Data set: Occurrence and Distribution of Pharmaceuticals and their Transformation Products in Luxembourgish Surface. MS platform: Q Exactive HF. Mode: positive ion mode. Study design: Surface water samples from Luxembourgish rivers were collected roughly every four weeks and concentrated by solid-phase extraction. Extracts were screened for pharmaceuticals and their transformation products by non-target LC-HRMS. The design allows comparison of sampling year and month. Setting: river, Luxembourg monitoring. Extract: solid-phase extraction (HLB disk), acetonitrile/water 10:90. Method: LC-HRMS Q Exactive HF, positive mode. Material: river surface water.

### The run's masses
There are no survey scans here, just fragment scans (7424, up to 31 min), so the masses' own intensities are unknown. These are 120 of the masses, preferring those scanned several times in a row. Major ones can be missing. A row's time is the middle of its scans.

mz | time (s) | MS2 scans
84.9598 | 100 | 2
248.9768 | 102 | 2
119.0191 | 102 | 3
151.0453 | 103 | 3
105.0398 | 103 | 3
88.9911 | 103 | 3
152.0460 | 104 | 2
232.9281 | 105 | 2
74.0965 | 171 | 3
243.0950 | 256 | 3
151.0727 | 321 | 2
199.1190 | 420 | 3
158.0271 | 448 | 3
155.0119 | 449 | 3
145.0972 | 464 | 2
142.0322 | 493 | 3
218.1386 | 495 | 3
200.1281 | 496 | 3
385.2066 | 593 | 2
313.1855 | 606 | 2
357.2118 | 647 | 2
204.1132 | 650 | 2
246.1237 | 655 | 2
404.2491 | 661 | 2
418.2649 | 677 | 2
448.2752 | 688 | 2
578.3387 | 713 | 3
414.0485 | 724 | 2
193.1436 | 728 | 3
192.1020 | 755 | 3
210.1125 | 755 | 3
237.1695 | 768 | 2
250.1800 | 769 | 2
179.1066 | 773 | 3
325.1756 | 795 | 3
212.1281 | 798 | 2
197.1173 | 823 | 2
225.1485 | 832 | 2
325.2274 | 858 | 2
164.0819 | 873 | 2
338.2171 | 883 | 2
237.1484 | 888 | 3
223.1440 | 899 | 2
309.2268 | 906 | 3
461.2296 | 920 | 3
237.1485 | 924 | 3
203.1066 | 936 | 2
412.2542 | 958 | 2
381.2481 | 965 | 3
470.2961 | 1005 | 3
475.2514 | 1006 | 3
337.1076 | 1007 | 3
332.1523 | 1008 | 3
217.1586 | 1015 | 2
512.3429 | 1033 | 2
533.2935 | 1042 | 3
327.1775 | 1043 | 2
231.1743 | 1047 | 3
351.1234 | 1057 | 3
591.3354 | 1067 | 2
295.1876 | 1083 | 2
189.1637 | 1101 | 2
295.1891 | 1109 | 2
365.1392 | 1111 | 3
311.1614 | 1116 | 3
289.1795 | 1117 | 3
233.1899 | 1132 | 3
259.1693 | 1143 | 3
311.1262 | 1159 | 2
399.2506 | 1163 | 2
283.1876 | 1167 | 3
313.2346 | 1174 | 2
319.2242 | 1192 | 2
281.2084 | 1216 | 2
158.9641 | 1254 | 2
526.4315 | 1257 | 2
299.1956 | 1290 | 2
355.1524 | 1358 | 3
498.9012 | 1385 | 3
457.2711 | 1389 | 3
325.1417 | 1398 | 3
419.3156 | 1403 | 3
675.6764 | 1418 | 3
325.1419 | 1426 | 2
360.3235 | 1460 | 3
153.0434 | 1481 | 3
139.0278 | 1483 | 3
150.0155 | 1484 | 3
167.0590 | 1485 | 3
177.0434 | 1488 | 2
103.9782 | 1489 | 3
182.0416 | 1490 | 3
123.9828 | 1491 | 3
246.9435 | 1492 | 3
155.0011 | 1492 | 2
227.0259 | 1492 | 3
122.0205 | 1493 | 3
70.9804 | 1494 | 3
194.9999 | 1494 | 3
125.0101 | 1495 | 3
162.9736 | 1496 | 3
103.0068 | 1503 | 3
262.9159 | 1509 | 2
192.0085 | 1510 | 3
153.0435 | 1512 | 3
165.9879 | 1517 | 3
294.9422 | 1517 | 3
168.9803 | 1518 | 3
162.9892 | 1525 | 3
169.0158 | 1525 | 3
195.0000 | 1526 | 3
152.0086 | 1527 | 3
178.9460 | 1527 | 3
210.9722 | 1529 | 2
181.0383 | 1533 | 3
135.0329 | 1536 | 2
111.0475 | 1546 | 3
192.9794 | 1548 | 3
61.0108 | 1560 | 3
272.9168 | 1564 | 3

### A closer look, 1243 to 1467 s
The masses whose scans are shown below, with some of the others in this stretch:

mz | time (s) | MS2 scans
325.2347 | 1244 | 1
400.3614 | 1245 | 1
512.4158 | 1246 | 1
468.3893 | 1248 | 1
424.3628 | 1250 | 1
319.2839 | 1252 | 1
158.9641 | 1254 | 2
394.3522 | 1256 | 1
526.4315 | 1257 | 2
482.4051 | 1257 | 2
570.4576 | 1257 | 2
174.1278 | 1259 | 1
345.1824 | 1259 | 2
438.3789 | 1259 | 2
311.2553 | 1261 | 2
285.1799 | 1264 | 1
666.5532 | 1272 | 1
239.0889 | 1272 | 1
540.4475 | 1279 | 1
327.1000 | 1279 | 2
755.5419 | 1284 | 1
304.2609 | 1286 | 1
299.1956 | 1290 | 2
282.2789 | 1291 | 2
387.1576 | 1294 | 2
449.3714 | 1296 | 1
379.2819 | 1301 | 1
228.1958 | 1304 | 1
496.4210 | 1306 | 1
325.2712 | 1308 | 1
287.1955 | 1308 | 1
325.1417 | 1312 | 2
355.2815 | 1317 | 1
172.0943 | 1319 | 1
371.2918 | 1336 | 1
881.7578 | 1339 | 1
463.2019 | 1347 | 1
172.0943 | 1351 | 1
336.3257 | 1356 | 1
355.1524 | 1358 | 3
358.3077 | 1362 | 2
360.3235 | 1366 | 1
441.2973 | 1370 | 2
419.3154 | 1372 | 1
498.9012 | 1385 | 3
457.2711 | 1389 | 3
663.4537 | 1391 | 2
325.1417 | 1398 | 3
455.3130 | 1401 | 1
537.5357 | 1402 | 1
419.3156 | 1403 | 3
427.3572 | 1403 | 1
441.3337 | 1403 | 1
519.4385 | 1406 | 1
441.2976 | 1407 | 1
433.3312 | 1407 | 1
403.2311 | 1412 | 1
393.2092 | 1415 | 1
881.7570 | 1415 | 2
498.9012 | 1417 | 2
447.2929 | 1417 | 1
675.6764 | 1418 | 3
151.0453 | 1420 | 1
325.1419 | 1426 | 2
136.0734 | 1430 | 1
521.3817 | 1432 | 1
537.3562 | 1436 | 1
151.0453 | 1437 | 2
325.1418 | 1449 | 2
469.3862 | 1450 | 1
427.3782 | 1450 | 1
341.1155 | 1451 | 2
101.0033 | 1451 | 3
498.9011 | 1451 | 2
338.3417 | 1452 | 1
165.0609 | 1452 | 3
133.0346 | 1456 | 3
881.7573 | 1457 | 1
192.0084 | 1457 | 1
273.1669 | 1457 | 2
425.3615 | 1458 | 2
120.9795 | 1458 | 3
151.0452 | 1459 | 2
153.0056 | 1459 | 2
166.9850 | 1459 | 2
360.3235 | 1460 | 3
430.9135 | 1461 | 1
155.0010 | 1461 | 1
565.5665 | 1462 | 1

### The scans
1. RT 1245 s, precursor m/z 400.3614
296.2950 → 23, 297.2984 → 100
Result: Ion formula C23H47N2O3+; adduct and structure open. What was isolated is the M+1 isotope of that ion.

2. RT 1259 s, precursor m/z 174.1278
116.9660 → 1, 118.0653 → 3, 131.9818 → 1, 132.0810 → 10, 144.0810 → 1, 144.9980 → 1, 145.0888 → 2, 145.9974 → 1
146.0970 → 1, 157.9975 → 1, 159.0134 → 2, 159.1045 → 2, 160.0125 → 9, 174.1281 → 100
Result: Ion C12H16N+, likely [M+H]+ of C12H15N; structure open.
Peak assignments:
  m/z 174.1281 precursor
  m/z 159.1045 C11H13N+•
  m/z 146.0970 C10H12N+
  m/z 145.0888 C10H11N+•
  m/z 144.0810 C10H10N+
  m/z 132.0810 C9H10N+
  m/z 118.0653 C8H8N+
Chance of each structure for C12H15N [M+H]+:
  2,2,4-Trimethyl-1,2-dihydroquinoline, CC1=CC(C)(C)Nc2ccccc21 (0.25)
  not listed (0.75)

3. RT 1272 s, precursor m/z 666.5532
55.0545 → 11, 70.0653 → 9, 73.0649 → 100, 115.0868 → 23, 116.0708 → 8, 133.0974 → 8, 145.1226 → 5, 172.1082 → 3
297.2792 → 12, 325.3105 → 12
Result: [M+NH4]+ of C36H72O9; a weak lead is CCCCCCCCCCCCCCCC(=O)OCCOCCOCCOCCOCCOCCOCCOCCCCCC or something close to it. This scan alone may not settle the call.
Peak assignments:
  m/z 325.3105 C21H41O2+
  m/z 297.2792 C19H37O2+
  m/z 145.1226 C8H17O2+
  m/z 73.0649 C4H9O+
  m/z 55.0545 C4H7+

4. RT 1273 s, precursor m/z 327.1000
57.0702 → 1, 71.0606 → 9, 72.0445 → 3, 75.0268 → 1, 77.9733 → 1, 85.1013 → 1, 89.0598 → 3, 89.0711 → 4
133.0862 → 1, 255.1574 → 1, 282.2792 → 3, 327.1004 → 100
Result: Fragments with one fitting formula: 133.0862 C6H13O3+, 89.0711 C3H9N2O+, 89.0598 C4H9O2+, 85.1013 C6H13+, 72.0445 C3H6NO+, 71.0606 C3H7N2+, 57.0702 C4H9+. Often a marker: 133.0862 (polyethylene glycol unit), 89.0598 (polyethylene glycol unit); isomers are possible.

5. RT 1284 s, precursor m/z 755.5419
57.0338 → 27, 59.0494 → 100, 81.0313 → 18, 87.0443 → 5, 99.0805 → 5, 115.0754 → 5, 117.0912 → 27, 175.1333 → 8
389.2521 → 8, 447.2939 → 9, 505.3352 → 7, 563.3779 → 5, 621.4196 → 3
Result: Fragments with one fitting formula: 117.0912 C6H13O2+, 99.0805 C6H11O+, 59.0494 C3H7O+, 57.0338 C3H5O+.

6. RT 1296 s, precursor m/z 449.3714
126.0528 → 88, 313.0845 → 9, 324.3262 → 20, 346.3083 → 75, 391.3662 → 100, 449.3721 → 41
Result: [M+Na]+ of C25H50N2O3; a weak lead is carboxymethyl-dimethyl-[3-(octadecanoylamino)propyl]azanium, CCCCCCCCCCCCCCCCCC(=O)NCCC[N+](C)(C)CC(=O)[O-] or something close to it.
Peak assignments:
  m/z 449.3721 precursor
  m/z 391.3662 C23H48N2NaO+
  m/z 346.3083 C21H41NNaO+
  m/z 324.3262 C21H42NO+
  m/z 126.0528 C4H9NNaO2+

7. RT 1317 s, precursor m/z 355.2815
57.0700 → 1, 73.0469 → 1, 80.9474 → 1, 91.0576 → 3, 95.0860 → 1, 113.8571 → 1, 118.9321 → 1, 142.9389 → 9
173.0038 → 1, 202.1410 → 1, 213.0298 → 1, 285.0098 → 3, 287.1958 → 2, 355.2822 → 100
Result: Fragments with one fitting formula: 95.0860 C7H11+, 57.0700 C4H9+.

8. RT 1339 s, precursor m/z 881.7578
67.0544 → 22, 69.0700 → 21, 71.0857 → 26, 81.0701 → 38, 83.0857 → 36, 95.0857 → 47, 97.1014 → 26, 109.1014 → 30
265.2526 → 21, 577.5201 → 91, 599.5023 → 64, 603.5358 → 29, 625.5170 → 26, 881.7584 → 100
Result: Ion C55H102NaO6+, likely [M+Na]+ of C55H102O6; structure open.
Peak assignments:
  m/z 881.7584 precursor
  m/z 625.5170 C39H70NaO4+
  m/z 265.2526 C18H33O+
  m/z 109.1014 C8H13+
  m/z 97.1014 C7H13+
  m/z 95.0857 C7H11+
  m/z 83.0857 C6H11+
  m/z 81.0701 C6H9+
  m/z 71.0857 C5H11+
  m/z 69.0700 C5H9+
  m/z 67.0544 C5H7+

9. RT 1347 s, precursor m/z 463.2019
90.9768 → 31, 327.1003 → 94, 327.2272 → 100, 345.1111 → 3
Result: Unassigned.

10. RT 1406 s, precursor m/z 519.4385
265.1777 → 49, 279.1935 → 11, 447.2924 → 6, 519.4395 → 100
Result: Ranked ion formulas (unconfirmed): C31H60NaO4+ 0.13.

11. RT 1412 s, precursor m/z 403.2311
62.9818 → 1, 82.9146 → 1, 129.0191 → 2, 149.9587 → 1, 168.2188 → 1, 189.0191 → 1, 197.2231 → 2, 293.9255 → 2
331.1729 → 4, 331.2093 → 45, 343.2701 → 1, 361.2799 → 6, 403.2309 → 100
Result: Ion formula probably C18H36NaO8+. Class: Carboxylic acids and derivatives. This scan alone may not settle the call.
Peak assignments:
  m/z 403.2309 precursor
  m/z 331.2093 C15H32NaO6+
  m/z 331.1729 C14H28NaO7+
Chance of each structure for C18H36O8 [M+Na]+:
  CCC(C)COCCOCCOCCOCCOCCOCCC(=O)O (0.29)
  CCCCCOCCOCCOCCOCCOCCOCCC(=O)O (0.18)
  not listed (0.53)

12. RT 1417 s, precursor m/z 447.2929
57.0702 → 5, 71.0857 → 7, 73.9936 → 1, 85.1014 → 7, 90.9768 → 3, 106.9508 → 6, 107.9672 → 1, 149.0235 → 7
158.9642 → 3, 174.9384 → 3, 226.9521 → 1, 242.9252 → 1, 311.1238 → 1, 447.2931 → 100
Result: Fragments with one fitting formula: 85.1014 C6H13+, 71.0857 C5H11+, 57.0702 C4H9+.

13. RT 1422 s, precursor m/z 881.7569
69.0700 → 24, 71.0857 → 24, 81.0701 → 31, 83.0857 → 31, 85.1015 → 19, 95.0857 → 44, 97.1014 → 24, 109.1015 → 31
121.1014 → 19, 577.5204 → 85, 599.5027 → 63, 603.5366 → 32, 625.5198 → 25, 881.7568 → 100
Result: Ion C55H102NaO6+, likely [M+Na]+ of C55H102O6; structure open. Class: Glycerolipids.
Peak assignments:
  m/z 881.7568 precursor
  m/z 625.5198 C39H70NaO4+
  m/z 603.5366 C39H71O4+
  m/z 121.1014 C9H13+
  m/z 109.1015 C8H13+
  m/z 97.1014 C7H13+
  m/z 95.0857 C7H11+
  m/z 85.1015 C6H13+
  m/z 83.0857 C6H11+
  m/z 81.0701 C6H9+
  m/z 71.0857 C5H11+
  m/z 69.0700 C5H9+

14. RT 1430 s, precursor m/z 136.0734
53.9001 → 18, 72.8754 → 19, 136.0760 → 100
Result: Ion formula probably C6H11NNaO+. This scan alone may not settle the call.

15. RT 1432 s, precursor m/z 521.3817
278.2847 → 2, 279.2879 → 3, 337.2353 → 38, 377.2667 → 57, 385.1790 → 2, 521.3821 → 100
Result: Ion C29H54NaO6+, likely [M+Na]+ of C29H54O6; structure open. Class: Fatty Acyls.
Peak assignments:
  m/z 521.3821 precursor
  m/z 377.2667 C21H38NaO4+
  m/z 337.2353 C18H34NaO4+

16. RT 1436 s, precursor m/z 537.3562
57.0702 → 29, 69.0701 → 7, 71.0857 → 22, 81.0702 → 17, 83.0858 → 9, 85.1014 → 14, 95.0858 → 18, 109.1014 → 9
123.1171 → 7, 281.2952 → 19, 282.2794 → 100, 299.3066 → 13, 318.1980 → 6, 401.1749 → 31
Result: Elutes with scan 15, and together they fit one molecule, C29H54O6, as [M+Na]+ there and [M+K]+ here. From this scan alone: Fragments with one fitting formula: 123.1171 C9H15+, 109.1014 C8H13+, 95.0858 C7H11+, 85.1014 C6H13+, 83.0858 C6H11+, 81.0702 C6H9+, 71.0857 C5H11+, 69.0701 C5H9+, 57.0702 C4H9+.

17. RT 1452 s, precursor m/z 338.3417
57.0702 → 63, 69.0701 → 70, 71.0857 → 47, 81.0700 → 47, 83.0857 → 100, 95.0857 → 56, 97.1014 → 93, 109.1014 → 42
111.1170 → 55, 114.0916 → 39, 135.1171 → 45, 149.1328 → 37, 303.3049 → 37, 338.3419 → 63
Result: Ion C22H44NO+, likely [M+H]+ of C22H43NO; structure open.
Peak assignments:
  m/z 338.3419 precursor
  m/z 303.3049 C22H39+
  m/z 149.1328 C11H17+
  m/z 135.1171 C10H15+
  m/z 114.0916 C6H12NO+
  m/z 111.1170 C8H15+
  m/z 109.1014 C8H13+
  m/z 97.1014 C7H13+
  m/z 95.0857 C7H11+
  m/z 83.0857 C6H11+
  m/z 81.0700 C6H9+
  m/z 71.0857 C5H11+
  m/z 69.0701 C5H9+
  m/z 57.0702 C4H9+

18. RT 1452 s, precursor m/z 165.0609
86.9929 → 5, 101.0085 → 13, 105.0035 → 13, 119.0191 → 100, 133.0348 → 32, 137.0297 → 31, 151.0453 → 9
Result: Probably not a sample metabolite as such: magnesium adduct ion, MgC4H13O5+.

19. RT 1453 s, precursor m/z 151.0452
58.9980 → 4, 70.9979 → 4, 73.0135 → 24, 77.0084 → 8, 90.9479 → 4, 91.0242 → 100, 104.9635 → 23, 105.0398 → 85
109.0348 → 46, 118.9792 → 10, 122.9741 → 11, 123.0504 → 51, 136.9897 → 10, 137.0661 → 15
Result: Losses from the precursor: CO to 123.0504, C2H2O to 109.0348, CH2O2 to 105.0398, C2H4O2 to 91.0242.

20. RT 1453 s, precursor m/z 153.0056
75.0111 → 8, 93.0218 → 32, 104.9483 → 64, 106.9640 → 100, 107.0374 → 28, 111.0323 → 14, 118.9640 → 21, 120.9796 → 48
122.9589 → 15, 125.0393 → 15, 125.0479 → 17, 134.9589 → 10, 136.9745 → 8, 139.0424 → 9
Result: Reads as inorganic or metal-containing ion.

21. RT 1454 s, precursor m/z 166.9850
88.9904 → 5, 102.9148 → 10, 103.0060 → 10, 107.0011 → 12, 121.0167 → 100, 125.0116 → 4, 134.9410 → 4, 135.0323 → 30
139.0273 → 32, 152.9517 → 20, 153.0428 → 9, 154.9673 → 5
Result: Reads as inorganic or metal-containing ion. This scan alone may not settle the call.

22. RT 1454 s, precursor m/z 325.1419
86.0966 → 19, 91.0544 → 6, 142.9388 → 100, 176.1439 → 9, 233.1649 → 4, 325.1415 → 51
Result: Fragments with one fitting formula: 91.0544 C7H7+, 86.0966 C5H12N+. Often a marker: 86.0966 (leucine or isoleucine immonium); isomers are possible.

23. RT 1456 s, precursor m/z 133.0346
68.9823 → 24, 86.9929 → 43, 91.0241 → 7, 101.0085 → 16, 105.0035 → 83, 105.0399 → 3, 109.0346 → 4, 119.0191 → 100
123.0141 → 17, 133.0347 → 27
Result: Probably not a sample metabolite as such: magnesium adduct ion, MgC3H9O4+.

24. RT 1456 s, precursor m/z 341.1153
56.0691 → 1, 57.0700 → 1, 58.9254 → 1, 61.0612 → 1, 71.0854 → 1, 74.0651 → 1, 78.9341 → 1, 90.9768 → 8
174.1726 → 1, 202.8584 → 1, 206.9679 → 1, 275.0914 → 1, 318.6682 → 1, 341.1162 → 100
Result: Fragments with one fitting formula: 71.0854 C5H11+, 57.0700 C4H9+.

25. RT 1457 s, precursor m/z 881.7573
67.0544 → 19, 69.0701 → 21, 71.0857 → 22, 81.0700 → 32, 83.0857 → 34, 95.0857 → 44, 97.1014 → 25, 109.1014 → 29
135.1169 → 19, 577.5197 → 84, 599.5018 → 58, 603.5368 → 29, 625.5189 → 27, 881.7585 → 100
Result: Ion C55H102NaO6+, likely [M+Na]+ of C55H102O6; structure open.
Peak assignments:
  m/z 881.7585 precursor
  m/z 625.5189 C39H70NaO4+
  m/z 603.5368 C39H71O4+
  m/z 135.1169 C10H15+
  m/z 109.1014 C8H13+
  m/z 97.1014 C7H13+
  m/z 95.0857 C7H11+
  m/z 83.0857 C6H11+
  m/z 81.0700 C6H9+
  m/z 71.0857 C5H11+
  m/z 69.0701 C5H9+
  m/z 67.0544 C5H7+

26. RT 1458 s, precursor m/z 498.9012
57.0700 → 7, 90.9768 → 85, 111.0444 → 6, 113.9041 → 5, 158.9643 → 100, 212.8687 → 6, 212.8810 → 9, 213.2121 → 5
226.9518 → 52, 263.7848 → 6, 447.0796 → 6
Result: Reads as salt cluster ion.

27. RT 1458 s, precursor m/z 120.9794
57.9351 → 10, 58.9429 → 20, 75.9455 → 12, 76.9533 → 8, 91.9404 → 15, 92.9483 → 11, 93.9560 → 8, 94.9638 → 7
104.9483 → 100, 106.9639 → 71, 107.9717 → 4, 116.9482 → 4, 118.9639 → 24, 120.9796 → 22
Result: Reads as inorganic or metal-containing ion.

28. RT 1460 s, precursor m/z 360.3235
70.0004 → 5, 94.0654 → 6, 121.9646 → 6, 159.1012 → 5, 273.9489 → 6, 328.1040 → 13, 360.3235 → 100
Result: Ion formula C22H43NNaO+; adduct and structure open. Another ion of the same compound would help confirm this.

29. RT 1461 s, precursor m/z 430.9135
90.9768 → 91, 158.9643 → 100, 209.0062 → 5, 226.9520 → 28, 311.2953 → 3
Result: Reads as salt cluster ion.

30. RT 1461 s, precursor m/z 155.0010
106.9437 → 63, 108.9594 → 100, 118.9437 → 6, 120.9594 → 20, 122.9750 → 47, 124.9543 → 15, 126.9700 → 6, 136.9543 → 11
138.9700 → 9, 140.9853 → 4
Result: Losses from the precursor: CH4O to 122.9750, C2H6O to 108.9594.

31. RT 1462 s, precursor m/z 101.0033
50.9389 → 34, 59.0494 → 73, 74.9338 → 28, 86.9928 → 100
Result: Ion formula probably C2H6NaOS+. Another ion of the same compound would help confirm this.

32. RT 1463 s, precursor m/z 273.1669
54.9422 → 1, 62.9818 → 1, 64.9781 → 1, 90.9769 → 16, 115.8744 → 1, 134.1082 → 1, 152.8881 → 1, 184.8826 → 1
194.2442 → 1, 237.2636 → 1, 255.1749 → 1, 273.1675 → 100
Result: Reads as inorganic or metal-containing ion. This scan alone may not settle the call.

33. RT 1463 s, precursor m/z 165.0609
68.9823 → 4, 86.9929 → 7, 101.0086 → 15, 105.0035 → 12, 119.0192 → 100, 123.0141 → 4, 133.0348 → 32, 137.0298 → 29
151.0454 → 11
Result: Probably not a sample metabolite as such: magnesium adduct ion, MgC4H13O5+.

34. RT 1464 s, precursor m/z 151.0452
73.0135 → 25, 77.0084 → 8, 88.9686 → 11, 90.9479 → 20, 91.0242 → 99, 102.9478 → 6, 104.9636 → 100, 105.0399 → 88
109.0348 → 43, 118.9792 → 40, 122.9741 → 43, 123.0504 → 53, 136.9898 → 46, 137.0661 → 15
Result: Losses from the precursor: CO to 123.0504, C2H2O to 109.0348, CH2O2 to 105.0399, C2H4O2 to 91.0242.

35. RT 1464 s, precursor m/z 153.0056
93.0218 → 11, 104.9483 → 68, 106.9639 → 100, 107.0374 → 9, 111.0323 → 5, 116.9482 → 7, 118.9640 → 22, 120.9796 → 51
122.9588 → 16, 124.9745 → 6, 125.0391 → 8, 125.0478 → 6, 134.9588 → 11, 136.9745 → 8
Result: Reads as inorganic or metal-containing ion.

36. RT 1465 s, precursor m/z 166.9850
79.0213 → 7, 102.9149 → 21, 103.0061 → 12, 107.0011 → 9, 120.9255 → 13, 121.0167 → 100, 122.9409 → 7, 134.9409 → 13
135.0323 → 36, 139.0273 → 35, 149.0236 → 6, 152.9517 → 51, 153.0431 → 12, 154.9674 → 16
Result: Reads as inorganic or metal-containing ion. This scan alone may not settle the call.

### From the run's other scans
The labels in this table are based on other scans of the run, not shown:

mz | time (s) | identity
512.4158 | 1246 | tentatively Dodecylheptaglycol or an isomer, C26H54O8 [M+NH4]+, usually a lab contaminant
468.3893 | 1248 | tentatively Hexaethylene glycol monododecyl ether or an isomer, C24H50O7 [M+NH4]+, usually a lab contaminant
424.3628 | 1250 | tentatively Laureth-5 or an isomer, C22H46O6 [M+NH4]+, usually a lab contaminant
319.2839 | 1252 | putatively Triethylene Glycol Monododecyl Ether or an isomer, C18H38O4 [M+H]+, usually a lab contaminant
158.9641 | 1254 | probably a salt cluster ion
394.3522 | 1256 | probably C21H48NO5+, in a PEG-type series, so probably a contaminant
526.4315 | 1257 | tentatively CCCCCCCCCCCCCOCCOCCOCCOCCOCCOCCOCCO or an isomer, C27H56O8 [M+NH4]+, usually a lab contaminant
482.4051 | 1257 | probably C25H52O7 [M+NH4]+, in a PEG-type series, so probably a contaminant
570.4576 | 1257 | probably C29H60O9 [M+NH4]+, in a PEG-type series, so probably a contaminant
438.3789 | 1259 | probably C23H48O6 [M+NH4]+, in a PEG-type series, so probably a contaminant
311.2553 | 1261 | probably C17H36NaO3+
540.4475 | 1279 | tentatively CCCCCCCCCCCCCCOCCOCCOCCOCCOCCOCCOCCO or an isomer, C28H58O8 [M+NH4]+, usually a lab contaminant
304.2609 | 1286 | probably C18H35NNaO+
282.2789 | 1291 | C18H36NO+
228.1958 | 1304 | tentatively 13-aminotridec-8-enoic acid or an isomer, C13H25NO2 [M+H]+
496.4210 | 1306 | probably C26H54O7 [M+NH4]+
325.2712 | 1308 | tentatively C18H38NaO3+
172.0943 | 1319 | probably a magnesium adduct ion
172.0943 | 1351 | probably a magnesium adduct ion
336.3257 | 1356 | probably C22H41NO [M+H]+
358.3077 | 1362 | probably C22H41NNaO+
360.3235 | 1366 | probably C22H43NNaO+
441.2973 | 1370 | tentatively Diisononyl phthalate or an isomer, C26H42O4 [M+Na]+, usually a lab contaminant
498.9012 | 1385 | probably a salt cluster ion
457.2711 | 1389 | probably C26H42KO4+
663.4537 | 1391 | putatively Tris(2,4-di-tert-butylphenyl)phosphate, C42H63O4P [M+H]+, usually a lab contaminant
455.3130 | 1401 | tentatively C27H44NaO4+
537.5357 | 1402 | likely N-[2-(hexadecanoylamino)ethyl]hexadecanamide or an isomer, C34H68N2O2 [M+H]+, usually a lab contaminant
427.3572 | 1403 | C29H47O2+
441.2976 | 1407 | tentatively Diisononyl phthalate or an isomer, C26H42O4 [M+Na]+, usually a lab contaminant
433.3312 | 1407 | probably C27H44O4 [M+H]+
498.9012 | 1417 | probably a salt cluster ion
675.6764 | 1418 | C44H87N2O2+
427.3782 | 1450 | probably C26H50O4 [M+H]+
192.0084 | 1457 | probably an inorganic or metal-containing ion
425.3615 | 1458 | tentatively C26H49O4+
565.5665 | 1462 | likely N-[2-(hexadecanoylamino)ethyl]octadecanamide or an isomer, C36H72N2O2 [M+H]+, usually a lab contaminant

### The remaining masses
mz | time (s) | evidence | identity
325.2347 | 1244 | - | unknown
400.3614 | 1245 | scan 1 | perhaps an isotope peak of C23H47N2O3+
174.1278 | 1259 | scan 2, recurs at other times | probably C12H15N [M+H]+ (perhaps background, or a peak's tail)
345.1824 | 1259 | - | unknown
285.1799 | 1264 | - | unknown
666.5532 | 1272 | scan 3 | tentatively CCCCCCCCCCCCCCCC(=O)OCCOCCOCCOCCOCCOCCOCCOCCCCCC or an isomer, C36H72O9 [M+NH4]+, usually a lab contaminant
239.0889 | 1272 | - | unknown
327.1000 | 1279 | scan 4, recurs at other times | unknown (perhaps background, or a peak's tail)
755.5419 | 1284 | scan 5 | unknown
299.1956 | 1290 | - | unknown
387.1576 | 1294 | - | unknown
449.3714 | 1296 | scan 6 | tentatively carboxymethyl-dimethyl-[3-(octadecanoylamino)propyl]azanium or an isomer, C25H50N2O3 [M+Na]+, usually a lab contaminant
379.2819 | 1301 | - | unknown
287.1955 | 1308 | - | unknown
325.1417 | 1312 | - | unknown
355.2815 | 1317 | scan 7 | unknown
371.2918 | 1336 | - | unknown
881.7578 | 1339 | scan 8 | probably C55H102O6 [M+Na]+
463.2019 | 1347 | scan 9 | unknown
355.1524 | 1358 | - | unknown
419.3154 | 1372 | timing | probably [M+H]+ of the molecule that gives 441.2973 (tentatively Diisononyl phthalate or an isomer), usually a lab contaminant
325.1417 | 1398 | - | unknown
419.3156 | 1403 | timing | probably [M+H]+ of the molecule that gives 441.2976 (tentatively Diisononyl phthalate or an isomer), usually a lab contaminant
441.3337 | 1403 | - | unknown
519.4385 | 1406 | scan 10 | unknown
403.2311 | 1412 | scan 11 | tentatively C18H36NaO8+
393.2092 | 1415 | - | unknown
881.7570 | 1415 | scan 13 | probably C55H102O6 [M+Na]+
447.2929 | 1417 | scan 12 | unknown
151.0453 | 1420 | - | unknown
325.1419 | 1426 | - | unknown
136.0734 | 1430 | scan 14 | tentatively C6H11NNaO+
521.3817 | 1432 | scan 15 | probably C29H54O6 [M+Na]+
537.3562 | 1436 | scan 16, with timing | probably [M+K]+ of the molecule that gives 521.3817 (C29H54O6)
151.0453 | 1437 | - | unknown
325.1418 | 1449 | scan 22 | unknown
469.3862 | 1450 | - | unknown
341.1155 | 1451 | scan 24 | unknown
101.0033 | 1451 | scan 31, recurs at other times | tentatively C2H6NaOS+ (perhaps background, or a peak's tail)
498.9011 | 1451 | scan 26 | probably a salt cluster ion
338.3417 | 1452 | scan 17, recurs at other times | probably C22H43NO [M+H]+ (perhaps background, or a peak's tail)
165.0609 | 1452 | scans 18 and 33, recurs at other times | probably a magnesium adduct ion (perhaps background, or a peak's tail)
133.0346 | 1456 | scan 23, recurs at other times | probably a magnesium adduct ion (perhaps background, or a peak's tail)
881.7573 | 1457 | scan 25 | probably C55H102O6 [M+Na]+
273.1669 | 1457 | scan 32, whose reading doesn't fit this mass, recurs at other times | unknown (perhaps background, or a peak's tail)
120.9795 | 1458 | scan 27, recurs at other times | probably an inorganic or metal-containing ion (perhaps background, or a peak's tail)
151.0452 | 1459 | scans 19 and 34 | unknown
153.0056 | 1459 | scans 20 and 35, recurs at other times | probably an inorganic or metal-containing ion (perhaps background, or a peak's tail)
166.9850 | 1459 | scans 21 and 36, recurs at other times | probably an inorganic or metal-containing ion (perhaps background, or a peak's tail)
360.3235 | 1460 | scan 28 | probably C22H43NNaO+
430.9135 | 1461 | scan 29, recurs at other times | probably a salt cluster ion (perhaps background, or a peak's tail)
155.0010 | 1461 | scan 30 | unknown

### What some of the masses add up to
- At 1370 s, 2 masses probably come from one molecule, tentatively Diisononyl phthalate or an isomer (C26H42O4), usually a lab contaminant: 441.2973 [M+Na]+ and 419.3154 [M+H]+.
- At 1407 s, 2 masses probably come from one molecule, tentatively Diisononyl phthalate or an isomer (C26H42O4), usually a lab contaminant: 441.2976 [M+Na]+ and 419.3156 [M+H]+.
- At 1432 s, 2 masses probably come from one molecule, C29H54O6: 521.3817 [M+Na]+ and 537.3562 [M+K]+.